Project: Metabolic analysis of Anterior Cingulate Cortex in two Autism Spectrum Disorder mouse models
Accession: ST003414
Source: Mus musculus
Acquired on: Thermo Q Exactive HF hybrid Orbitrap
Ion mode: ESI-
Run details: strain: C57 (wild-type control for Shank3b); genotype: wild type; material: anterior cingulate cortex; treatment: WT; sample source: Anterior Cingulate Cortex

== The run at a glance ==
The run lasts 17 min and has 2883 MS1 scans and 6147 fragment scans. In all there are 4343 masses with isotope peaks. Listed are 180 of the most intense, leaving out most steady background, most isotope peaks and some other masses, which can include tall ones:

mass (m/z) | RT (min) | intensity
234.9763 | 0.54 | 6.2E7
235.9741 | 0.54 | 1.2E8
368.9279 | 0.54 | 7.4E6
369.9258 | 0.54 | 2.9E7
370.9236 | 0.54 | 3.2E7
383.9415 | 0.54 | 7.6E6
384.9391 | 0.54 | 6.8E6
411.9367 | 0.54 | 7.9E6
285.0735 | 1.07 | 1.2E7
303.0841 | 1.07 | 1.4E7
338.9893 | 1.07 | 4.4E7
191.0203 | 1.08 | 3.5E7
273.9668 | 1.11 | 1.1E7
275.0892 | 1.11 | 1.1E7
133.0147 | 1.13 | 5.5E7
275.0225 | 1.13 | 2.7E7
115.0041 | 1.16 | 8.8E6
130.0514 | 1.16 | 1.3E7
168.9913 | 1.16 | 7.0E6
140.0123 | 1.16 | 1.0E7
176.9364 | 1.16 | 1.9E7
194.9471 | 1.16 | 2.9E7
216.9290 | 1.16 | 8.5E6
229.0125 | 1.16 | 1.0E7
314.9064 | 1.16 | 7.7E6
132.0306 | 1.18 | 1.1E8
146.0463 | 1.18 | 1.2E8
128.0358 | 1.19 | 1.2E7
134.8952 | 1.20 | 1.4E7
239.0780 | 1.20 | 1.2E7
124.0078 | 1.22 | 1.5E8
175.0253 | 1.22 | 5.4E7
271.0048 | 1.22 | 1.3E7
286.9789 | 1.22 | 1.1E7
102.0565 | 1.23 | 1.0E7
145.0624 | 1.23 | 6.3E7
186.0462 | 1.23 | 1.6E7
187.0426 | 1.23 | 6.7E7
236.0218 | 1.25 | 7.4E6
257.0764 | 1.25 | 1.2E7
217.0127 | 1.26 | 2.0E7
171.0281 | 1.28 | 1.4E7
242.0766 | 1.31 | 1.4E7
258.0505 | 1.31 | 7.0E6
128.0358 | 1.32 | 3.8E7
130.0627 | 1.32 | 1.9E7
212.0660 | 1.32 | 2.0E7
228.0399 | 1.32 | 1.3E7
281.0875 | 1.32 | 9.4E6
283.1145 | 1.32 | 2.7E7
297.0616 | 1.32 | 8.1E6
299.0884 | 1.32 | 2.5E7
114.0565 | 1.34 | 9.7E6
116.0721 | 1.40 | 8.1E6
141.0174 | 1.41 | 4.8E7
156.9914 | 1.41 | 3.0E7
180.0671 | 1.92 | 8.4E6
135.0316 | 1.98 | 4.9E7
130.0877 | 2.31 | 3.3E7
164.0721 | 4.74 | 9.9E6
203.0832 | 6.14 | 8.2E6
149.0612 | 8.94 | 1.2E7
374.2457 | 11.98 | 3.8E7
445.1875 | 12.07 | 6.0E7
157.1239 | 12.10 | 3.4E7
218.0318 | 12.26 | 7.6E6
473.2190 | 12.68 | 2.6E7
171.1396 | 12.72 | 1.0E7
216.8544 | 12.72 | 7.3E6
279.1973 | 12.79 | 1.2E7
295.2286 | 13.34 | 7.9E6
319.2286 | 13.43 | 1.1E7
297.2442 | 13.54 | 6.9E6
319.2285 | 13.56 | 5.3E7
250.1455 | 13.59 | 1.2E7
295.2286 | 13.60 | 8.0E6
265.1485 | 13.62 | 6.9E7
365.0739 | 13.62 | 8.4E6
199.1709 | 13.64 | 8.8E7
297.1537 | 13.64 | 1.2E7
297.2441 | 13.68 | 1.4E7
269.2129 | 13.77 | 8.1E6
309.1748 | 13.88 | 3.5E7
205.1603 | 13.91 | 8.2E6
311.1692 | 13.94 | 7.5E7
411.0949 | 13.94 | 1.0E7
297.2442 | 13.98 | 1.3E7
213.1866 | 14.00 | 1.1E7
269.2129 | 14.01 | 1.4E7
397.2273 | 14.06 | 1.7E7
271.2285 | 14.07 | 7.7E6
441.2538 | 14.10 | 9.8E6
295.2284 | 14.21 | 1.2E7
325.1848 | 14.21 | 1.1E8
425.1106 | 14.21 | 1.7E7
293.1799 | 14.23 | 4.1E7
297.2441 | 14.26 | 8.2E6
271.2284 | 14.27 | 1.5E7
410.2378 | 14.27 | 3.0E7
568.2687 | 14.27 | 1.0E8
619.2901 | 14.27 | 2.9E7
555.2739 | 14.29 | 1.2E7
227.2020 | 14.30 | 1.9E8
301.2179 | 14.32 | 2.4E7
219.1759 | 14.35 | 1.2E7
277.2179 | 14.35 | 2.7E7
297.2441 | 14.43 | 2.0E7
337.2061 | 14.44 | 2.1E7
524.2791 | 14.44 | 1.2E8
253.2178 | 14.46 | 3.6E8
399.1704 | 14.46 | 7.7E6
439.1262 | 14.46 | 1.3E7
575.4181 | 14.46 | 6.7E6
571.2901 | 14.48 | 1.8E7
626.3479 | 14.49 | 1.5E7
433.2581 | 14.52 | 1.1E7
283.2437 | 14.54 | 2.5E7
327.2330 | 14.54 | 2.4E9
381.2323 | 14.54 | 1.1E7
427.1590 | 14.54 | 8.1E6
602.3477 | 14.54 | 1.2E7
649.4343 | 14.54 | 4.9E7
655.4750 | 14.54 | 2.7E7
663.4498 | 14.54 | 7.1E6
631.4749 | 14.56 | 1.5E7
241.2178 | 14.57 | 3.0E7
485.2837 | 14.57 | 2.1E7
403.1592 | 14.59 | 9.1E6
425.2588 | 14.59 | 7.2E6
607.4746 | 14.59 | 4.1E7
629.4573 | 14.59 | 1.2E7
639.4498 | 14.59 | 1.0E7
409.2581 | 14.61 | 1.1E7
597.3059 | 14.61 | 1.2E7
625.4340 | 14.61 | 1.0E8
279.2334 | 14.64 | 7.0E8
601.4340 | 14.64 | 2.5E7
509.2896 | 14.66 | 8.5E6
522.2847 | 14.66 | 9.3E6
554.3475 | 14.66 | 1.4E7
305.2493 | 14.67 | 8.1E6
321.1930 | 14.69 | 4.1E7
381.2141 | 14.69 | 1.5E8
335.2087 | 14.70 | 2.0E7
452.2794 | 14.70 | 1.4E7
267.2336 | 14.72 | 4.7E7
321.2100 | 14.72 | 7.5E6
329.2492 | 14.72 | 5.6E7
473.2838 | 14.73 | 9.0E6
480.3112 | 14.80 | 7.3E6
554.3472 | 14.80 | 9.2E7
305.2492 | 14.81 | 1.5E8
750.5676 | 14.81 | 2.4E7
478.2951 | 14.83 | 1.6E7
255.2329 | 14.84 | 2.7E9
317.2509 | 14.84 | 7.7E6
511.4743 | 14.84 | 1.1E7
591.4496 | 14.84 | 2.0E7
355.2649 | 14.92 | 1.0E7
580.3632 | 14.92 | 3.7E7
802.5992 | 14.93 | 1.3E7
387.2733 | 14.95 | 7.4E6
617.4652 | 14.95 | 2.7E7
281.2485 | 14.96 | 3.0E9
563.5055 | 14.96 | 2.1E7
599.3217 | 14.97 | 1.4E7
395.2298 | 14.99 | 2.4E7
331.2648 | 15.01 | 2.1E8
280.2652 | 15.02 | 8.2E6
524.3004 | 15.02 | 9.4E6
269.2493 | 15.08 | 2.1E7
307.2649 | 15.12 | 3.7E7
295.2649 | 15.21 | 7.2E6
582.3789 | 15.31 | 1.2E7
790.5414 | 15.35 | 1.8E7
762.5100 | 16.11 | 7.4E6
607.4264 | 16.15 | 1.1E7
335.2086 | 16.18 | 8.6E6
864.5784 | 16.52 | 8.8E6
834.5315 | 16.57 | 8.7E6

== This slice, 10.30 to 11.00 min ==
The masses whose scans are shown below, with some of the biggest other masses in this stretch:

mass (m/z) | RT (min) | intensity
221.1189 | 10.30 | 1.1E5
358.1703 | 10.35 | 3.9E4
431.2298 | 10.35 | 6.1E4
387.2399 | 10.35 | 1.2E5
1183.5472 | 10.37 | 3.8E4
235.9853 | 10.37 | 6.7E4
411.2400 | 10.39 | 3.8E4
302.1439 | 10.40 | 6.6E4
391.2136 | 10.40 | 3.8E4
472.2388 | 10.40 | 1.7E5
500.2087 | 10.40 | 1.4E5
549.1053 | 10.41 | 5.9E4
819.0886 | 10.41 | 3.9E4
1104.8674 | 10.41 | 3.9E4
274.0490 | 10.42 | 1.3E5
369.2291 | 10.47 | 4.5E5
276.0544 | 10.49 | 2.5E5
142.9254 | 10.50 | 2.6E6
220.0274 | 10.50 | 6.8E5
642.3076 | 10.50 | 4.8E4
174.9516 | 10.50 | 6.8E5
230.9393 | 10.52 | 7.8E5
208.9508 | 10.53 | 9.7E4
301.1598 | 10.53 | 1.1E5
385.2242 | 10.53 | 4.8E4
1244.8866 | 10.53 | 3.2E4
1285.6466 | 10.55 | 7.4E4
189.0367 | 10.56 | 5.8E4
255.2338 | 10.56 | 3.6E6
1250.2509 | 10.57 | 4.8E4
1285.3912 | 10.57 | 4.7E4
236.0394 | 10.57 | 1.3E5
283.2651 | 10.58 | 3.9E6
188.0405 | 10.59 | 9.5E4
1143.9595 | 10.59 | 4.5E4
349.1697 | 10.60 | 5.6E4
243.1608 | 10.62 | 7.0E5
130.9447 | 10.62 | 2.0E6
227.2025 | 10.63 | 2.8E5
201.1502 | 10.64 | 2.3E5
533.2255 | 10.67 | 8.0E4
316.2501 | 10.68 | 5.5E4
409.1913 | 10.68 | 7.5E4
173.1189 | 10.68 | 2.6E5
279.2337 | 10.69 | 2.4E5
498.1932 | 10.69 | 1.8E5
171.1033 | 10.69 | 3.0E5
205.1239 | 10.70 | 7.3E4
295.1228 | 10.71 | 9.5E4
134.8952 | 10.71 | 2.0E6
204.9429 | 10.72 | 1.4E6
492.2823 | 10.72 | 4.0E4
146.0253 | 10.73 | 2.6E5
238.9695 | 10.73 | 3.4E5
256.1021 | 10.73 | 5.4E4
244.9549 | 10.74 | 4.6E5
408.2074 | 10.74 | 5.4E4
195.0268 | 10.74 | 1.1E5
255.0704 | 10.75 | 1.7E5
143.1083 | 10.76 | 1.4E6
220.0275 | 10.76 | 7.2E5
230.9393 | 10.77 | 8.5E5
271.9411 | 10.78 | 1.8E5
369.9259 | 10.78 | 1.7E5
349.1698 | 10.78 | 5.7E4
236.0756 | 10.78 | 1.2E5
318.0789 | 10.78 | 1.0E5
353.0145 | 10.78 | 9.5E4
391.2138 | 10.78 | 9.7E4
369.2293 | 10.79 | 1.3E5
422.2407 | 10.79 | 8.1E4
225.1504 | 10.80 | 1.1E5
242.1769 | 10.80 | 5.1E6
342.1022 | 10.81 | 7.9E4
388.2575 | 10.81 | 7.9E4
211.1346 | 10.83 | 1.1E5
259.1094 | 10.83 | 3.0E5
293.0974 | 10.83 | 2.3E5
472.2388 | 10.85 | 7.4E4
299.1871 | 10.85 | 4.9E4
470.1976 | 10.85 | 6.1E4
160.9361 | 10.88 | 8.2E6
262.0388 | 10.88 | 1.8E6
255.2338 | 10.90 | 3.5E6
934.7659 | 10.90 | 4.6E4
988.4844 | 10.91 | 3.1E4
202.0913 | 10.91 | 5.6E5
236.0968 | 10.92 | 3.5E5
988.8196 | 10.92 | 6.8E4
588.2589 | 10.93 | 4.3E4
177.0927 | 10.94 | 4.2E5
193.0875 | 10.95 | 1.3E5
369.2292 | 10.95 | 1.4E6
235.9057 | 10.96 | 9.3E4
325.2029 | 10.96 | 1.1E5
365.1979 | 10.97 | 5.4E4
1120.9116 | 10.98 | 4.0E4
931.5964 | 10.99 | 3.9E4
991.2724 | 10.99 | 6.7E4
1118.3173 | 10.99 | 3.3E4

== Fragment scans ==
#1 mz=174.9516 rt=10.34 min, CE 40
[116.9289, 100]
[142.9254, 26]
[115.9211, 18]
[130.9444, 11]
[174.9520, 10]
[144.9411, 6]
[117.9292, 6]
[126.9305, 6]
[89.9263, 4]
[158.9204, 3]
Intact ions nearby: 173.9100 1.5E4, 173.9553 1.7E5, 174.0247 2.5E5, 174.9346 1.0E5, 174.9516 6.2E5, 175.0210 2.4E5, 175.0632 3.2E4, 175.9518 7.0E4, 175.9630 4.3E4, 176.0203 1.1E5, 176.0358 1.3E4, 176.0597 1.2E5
Likely inorganic or metal-containing ion. Confidence 0.80.

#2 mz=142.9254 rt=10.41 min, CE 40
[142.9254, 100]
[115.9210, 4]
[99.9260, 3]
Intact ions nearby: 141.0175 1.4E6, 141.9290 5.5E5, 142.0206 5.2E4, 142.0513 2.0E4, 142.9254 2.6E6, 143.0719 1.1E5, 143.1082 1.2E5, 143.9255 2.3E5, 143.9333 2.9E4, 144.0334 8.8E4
Ion formula probably C3BrN2-.

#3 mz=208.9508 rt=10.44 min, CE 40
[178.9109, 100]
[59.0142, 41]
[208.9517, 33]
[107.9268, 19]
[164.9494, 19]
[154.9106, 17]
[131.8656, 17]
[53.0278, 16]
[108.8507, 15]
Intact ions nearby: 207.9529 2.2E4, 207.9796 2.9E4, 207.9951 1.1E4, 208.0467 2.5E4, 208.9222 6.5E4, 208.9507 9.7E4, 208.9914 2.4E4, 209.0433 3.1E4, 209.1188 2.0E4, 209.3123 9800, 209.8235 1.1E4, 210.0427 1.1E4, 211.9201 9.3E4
Likely inorganic or metal-containing ion. This scan alone may not settle the call. Confidence 0.78. The spectrum may be mixed.

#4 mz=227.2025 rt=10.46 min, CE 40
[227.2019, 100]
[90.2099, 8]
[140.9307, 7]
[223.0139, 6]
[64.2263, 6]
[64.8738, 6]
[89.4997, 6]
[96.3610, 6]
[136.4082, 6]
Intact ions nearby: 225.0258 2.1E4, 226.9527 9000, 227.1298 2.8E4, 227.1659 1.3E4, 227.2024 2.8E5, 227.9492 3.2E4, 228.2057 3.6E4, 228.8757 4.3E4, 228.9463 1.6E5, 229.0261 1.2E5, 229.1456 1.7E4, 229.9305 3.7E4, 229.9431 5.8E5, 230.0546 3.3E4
Ion formula C14H27O2-; adduct and structure open. This scan alone may not settle the call.

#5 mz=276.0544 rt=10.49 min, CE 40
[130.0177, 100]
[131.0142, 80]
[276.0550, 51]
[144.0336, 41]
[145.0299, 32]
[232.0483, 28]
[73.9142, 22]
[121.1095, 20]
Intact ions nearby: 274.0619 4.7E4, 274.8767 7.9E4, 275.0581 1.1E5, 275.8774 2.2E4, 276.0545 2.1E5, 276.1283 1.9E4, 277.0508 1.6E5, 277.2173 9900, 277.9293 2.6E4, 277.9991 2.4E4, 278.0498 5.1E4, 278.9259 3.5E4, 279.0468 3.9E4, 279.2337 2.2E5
Unassigned.

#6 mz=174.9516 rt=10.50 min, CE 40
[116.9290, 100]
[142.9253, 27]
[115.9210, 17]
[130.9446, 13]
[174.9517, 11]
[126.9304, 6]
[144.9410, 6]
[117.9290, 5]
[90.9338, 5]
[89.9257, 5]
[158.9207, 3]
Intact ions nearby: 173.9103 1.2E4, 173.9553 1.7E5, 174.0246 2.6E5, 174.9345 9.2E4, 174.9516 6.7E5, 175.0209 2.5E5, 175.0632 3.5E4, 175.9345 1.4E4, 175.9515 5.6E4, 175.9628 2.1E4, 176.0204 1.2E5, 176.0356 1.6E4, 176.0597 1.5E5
Likely inorganic or metal-containing ion. Confidence 0.80.

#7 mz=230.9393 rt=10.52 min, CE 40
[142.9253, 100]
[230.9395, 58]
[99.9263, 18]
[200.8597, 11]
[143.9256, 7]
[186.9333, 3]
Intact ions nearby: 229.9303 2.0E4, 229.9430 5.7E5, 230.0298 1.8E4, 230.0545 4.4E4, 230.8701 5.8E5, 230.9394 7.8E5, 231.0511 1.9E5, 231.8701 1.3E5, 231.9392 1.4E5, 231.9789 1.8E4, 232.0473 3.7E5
Likely inorganic or metal-containing ion. Confidence 0.80. The spectrum may be mixed.

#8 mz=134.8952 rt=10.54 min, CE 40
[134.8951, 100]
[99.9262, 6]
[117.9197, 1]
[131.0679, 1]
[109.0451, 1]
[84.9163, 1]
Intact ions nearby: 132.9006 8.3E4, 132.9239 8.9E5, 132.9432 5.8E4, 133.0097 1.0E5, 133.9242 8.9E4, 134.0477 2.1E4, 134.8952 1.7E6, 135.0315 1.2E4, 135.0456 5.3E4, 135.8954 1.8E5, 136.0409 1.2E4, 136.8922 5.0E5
Likely inorganic or metal-containing ion. Confidence 0.65.

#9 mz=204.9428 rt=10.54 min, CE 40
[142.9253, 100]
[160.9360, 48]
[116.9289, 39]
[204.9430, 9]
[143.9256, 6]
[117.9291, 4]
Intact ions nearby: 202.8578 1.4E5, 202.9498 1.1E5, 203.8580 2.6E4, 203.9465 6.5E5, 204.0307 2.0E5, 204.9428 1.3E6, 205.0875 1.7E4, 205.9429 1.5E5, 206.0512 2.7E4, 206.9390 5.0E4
Likely inorganic or metal-containing ion. Confidence 0.80.

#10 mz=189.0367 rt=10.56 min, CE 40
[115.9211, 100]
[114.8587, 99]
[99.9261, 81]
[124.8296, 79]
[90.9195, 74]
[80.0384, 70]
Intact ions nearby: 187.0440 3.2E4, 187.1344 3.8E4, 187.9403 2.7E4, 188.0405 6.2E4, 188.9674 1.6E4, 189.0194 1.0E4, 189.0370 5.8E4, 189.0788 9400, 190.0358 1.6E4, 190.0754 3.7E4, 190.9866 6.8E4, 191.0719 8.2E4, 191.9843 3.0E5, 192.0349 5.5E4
Likely inorganic or metal-containing ion. Confidence 0.65.

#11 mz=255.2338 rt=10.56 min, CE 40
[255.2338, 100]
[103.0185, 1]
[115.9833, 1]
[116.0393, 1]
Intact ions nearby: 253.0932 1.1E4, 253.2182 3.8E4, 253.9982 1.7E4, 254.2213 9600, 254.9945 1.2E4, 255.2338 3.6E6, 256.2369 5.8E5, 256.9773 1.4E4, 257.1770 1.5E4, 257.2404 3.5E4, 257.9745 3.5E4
Ion formula probably C16H31O2-.

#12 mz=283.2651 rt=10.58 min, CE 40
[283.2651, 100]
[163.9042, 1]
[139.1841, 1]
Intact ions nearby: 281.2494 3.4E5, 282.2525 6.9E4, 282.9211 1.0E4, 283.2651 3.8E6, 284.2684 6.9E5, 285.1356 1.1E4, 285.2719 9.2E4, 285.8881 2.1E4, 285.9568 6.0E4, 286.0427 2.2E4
Ion formula probably C18H35O2-. This scan alone may not settle the call.

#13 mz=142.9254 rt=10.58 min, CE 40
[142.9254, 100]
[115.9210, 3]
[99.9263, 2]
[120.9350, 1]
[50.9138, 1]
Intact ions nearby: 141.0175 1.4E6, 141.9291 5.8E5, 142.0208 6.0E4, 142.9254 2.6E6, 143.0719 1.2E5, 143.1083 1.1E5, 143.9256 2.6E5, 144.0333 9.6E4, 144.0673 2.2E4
Ion formula probably C3BrN2-. This scan alone may not settle the call.

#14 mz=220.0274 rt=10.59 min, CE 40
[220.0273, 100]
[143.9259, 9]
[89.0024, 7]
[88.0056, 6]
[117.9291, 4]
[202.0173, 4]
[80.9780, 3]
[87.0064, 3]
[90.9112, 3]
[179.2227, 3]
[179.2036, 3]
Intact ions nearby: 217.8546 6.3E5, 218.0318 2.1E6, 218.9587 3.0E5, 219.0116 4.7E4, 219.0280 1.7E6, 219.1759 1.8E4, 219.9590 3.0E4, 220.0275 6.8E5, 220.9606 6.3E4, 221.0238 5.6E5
Likely inorganic or metal-containing ion. This scan alone may not settle the call. Confidence 0.78.

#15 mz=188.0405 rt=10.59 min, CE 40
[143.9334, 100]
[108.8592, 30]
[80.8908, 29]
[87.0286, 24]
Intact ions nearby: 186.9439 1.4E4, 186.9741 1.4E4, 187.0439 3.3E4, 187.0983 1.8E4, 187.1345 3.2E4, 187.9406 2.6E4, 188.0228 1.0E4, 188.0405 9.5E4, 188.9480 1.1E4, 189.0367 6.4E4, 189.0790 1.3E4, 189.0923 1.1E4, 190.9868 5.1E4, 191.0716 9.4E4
Likely inorganic or metal-containing ion. Confidence 0.65.

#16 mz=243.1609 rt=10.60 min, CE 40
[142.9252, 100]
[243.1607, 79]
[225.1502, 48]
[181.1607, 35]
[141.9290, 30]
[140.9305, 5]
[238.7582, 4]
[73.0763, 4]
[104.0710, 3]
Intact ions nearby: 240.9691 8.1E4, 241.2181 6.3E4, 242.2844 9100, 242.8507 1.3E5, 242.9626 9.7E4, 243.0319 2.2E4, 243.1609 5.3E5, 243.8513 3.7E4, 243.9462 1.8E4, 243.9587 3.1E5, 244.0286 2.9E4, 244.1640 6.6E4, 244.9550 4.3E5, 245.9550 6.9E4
Ion formula C13H23O4-; adduct and structure open.

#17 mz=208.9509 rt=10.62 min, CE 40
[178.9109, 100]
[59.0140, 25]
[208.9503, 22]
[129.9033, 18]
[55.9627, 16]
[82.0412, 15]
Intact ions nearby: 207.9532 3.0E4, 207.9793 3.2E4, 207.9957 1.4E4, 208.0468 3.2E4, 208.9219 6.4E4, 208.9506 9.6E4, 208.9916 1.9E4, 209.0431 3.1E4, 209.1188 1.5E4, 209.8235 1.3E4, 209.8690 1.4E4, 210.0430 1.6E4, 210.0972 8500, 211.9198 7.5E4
Likely inorganic or metal-containing ion. Confidence 0.80. The spectrum may be mixed.

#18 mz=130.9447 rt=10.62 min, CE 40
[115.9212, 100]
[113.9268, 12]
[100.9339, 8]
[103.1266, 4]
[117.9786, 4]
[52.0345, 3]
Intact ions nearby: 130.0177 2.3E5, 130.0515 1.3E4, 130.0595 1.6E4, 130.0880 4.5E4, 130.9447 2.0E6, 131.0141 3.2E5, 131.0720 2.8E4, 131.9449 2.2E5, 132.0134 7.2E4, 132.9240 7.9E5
Likely inorganic or metal-containing ion. Confidence 0.80.

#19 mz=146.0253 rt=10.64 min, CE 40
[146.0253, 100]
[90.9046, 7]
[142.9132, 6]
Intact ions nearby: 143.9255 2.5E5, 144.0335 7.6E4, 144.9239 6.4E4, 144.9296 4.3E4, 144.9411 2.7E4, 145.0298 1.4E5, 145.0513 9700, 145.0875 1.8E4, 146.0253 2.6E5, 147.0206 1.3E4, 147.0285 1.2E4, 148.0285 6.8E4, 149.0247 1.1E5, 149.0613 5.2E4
Ion formula probably C8H4NO2-. This scan alone may not settle the call.

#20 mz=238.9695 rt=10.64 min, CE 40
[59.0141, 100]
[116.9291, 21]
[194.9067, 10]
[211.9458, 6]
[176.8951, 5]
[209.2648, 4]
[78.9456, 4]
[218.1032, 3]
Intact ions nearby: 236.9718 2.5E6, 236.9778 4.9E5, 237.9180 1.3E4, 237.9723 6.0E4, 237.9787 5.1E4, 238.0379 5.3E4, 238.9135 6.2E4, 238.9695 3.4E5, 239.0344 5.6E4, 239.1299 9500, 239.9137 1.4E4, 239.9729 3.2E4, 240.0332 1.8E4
Formula candidates: C9H4ClN2O2S-, score 0.53; C6H7O6S2-, score 0.15. Top candidate: [M-H]- of C9H5ClN2O2S.

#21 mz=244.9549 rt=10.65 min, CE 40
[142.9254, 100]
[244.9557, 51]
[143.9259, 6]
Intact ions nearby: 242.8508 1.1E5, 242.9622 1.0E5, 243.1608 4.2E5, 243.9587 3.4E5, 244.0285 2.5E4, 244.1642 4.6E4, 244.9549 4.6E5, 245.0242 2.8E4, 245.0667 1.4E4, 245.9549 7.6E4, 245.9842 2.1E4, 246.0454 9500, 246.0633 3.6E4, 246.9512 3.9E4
Likely inorganic or metal-containing ion. Confidence 0.65.

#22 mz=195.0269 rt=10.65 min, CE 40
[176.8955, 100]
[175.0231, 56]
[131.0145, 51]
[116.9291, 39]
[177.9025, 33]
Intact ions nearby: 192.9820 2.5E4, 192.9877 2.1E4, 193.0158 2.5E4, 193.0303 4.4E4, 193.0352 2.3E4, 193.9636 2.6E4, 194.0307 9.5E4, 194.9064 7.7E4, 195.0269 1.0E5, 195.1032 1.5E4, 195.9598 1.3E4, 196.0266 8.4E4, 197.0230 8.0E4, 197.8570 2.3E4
Likely inorganic or metal-containing ion. Confidence 0.80.

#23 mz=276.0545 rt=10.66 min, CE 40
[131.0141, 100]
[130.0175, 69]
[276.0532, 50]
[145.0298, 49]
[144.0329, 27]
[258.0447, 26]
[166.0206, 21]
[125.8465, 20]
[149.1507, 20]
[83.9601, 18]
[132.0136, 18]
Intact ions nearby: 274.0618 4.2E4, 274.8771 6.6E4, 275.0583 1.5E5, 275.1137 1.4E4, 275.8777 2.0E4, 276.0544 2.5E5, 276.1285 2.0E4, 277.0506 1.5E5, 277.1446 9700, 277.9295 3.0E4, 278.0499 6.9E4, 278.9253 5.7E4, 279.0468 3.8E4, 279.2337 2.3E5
Neutral losses: H2O to 258.0447. Formula candidates: C13H11ClN3O2-, score 0.18.

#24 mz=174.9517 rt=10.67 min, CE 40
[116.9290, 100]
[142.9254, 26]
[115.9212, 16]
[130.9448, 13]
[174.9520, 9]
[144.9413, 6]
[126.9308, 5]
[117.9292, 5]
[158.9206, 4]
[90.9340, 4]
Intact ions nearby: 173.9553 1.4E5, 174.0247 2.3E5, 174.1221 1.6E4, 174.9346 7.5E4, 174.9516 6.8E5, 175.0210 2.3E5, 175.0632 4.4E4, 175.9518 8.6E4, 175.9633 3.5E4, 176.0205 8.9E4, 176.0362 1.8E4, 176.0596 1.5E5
Likely inorganic or metal-containing ion. Confidence 0.80.

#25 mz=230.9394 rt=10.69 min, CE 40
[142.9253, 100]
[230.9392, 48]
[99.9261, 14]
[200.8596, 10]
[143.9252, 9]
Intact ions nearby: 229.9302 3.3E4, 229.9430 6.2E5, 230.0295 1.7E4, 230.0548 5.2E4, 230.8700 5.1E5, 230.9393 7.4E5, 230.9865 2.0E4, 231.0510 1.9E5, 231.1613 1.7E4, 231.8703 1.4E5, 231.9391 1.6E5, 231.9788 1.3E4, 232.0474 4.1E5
Likely inorganic or metal-containing ion. Confidence 0.80. The spectrum may be mixed.

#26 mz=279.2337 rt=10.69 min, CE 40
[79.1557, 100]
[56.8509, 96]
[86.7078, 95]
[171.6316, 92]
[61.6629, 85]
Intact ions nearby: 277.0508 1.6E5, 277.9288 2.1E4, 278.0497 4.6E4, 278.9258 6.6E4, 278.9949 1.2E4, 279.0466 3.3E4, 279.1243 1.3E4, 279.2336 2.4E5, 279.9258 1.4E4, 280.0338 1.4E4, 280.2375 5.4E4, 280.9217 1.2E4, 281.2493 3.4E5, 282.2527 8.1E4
Ion formula probably C18H31O2-. This scan alone may not settle the call. Much of the strong signal is not assigned to this ion.

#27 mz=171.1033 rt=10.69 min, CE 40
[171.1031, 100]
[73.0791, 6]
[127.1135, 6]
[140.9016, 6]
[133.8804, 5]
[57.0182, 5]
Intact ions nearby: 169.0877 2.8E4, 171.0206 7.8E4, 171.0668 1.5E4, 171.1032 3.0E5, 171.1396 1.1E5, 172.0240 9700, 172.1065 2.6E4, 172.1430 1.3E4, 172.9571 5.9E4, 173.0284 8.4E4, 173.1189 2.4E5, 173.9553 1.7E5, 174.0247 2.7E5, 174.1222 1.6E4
Ion formula probably C9H15O3-.

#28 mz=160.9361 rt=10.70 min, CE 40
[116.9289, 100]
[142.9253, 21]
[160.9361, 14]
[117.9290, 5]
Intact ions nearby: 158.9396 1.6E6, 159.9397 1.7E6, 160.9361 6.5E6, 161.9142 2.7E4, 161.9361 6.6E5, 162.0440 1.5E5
Likely inorganic or metal-containing ion. Confidence 0.80.

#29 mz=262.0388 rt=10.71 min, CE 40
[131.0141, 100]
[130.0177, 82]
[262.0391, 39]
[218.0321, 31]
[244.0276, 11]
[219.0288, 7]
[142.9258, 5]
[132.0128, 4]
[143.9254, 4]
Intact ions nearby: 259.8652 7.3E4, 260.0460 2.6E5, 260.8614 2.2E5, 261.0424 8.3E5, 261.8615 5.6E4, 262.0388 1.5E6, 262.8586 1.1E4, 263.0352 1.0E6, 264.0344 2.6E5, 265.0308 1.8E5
Likely metal adduct ion. Confidence 0.60.

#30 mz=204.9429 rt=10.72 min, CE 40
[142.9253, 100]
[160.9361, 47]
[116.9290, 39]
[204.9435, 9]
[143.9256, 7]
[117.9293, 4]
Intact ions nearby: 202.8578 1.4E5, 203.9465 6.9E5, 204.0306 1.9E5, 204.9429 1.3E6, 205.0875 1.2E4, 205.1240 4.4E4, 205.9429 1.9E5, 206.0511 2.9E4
Likely inorganic or metal-containing ion. Confidence 0.80.

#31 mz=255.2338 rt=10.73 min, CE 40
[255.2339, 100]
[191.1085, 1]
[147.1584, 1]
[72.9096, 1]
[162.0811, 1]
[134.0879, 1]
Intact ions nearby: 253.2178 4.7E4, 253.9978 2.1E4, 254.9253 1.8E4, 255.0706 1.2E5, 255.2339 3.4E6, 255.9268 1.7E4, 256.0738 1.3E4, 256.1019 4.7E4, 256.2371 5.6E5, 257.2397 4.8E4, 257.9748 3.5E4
Ion formula probably C16H31O2-.

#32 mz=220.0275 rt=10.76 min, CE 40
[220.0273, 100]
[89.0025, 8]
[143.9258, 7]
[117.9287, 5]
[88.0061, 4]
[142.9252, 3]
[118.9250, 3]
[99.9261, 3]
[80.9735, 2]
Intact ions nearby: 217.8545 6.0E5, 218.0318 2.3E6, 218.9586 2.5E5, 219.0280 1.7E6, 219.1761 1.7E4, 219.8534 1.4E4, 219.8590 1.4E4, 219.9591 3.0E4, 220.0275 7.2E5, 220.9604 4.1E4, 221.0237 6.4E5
Likely inorganic or metal-containing ion. This scan alone may not settle the call. Confidence 0.78.

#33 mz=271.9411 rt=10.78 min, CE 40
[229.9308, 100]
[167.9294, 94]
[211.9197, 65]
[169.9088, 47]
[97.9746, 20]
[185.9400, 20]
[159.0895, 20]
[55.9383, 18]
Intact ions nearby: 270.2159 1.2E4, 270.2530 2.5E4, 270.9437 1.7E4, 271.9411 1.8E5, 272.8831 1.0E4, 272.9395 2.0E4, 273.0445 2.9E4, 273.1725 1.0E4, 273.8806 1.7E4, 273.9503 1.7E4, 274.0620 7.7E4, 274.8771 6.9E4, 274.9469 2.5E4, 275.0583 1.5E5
Likely inorganic or metal-containing ion. Confidence 0.80.

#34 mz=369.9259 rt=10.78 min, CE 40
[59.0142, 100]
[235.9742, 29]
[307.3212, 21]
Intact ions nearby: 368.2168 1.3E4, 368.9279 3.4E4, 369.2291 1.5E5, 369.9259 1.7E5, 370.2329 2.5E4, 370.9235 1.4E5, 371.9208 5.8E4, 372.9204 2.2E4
Likely inorganic or metal-containing ion. This scan alone may not settle the call. Confidence 0.78. The spectrum may be mixed.

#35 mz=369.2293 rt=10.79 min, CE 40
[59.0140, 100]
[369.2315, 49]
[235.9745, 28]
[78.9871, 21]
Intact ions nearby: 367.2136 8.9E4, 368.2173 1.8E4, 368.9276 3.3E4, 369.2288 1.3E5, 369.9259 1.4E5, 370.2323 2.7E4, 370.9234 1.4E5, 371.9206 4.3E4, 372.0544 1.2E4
Ion formula probably C20H33O6-. Confidence 0.90. The spectrum may be mixed.
Peaks: 59.0140 C2H3O2-; 369.2315 precursor

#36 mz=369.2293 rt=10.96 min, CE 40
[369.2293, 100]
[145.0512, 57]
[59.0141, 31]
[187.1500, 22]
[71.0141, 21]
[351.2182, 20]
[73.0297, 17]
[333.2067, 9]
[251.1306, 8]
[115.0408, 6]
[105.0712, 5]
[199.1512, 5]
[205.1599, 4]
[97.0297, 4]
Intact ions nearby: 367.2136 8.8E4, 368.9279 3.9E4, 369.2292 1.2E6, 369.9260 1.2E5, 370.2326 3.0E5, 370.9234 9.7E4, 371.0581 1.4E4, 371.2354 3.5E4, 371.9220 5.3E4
Ion C20H33O6-, likely [M-H]- of C20H34O6; structure open. Confidence 0.99. Class: Fatty Acyls.
Peaks: 59.0141 C2H3O2-; 71.0141 C3H3O2-; 73.0297 C3H5O2-; 97.0297 C5H5O2-; 105.0712 C8H9-; 115.0408 C5H7O3-; 145.0512 C6H9O4-; 187.1500 C14H19-; 205.1599 C14H21O-; 251.1306 C14H19O4-; 351.2182 C20H31O5-; 369.2293 precursor

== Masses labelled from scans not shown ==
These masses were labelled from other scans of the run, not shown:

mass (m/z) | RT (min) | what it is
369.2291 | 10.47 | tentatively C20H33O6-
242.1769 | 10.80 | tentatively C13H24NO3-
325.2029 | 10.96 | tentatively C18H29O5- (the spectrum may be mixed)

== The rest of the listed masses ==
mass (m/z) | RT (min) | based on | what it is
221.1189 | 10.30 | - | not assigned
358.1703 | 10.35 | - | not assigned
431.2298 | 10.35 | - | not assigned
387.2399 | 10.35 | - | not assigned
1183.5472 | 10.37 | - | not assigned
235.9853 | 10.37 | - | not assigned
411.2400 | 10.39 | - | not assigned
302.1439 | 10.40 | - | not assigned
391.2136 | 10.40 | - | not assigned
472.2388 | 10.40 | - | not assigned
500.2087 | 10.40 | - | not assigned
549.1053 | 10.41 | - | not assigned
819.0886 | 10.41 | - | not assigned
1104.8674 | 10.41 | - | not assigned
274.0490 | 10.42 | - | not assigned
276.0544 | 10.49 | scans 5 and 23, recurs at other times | not assigned (perhaps background, or a peak's tail)
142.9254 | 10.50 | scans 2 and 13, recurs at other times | tentatively C3BrN2- (perhaps background, or a peak's tail)
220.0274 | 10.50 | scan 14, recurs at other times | probably an inorganic or metal-containing ion (perhaps background, or a peak's tail)
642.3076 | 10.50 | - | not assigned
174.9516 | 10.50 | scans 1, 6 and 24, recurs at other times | probably an inorganic or metal-containing ion (perhaps background, or a peak's tail)
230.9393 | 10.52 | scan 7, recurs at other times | probably an inorganic or metal-containing ion (perhaps background, or a peak's tail)
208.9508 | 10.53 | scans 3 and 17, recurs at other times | probably an inorganic or metal-containing ion (perhaps background, or a peak's tail)
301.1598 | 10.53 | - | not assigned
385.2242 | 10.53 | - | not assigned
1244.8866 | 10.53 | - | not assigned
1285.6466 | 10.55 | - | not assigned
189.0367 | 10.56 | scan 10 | probably an inorganic or metal-containing ion
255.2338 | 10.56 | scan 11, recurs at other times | tentatively C16H31O2- (perhaps background, or a peak's tail)
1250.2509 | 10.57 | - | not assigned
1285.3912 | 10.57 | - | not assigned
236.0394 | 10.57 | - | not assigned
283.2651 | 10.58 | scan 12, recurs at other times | tentatively C18H35O2- (perhaps background, or a peak's tail)
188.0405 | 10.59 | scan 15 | probably an inorganic or metal-containing ion
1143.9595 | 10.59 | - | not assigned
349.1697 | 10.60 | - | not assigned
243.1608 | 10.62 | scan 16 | probably C13H23O4-
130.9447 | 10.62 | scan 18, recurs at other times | probably an inorganic or metal-containing ion (perhaps background, or a peak's tail)
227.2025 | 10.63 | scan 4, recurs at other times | probably C14H27O2- (perhaps background, or a peak's tail)
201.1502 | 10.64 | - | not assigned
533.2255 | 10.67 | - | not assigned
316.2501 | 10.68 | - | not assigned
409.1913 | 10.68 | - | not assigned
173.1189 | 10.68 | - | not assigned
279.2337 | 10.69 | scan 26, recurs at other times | tentatively C18H31O2- (the spectrum may be mixed) (perhaps background, or a peak's tail)
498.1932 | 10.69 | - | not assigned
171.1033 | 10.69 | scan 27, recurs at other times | tentatively C9H15O3- (perhaps background, or a peak's tail)
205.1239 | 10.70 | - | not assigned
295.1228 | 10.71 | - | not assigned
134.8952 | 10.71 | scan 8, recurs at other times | probably an inorganic or metal-containing ion (perhaps background, or a peak's tail)
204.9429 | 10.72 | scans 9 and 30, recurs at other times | probably an inorganic or metal-containing ion (perhaps background, or a peak's tail)
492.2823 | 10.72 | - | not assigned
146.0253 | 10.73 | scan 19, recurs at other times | tentatively C8H4NO2- (perhaps background, or a peak's tail)
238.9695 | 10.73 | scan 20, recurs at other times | not assigned (perhaps background, or a peak's tail)
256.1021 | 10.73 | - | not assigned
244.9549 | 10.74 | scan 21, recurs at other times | probably an inorganic or metal-containing ion (perhaps background, or a peak's tail)
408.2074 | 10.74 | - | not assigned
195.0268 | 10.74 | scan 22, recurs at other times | probably an inorganic or metal-containing ion (perhaps background, or a peak's tail)
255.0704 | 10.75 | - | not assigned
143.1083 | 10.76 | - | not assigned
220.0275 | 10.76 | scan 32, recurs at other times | probably an inorganic or metal-containing ion (perhaps background, or a peak's tail)
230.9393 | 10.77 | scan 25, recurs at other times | probably an inorganic or metal-containing ion (perhaps background, or a peak's tail)
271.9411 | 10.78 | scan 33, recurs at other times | probably an inorganic or metal-containing ion (perhaps background, or a peak's tail)
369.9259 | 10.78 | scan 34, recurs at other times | probably an inorganic or metal-containing ion (perhaps background, or a peak's tail)
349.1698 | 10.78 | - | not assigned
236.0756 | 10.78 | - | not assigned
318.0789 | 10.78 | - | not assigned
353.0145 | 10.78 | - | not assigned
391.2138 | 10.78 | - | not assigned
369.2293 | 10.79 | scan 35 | tentatively C20H33O6- (the spectrum may be mixed)
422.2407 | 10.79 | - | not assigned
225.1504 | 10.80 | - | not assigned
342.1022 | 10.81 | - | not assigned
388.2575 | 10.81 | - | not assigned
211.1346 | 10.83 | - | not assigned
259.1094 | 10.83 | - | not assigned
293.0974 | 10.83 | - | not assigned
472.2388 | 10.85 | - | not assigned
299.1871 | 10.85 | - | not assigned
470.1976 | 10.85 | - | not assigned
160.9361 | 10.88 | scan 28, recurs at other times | probably an inorganic or metal-containing ion (perhaps background, or a peak's tail)
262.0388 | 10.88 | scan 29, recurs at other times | probably a metal adduct ion (perhaps background, or a peak's tail)
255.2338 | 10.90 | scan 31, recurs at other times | tentatively C16H31O2- (perhaps background, or a peak's tail)
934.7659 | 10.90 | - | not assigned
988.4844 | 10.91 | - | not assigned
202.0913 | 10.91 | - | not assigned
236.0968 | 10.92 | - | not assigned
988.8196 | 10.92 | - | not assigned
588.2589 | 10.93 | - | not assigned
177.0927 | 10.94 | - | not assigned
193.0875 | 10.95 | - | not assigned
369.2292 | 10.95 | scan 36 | probably C20H34O6 [M-H]-
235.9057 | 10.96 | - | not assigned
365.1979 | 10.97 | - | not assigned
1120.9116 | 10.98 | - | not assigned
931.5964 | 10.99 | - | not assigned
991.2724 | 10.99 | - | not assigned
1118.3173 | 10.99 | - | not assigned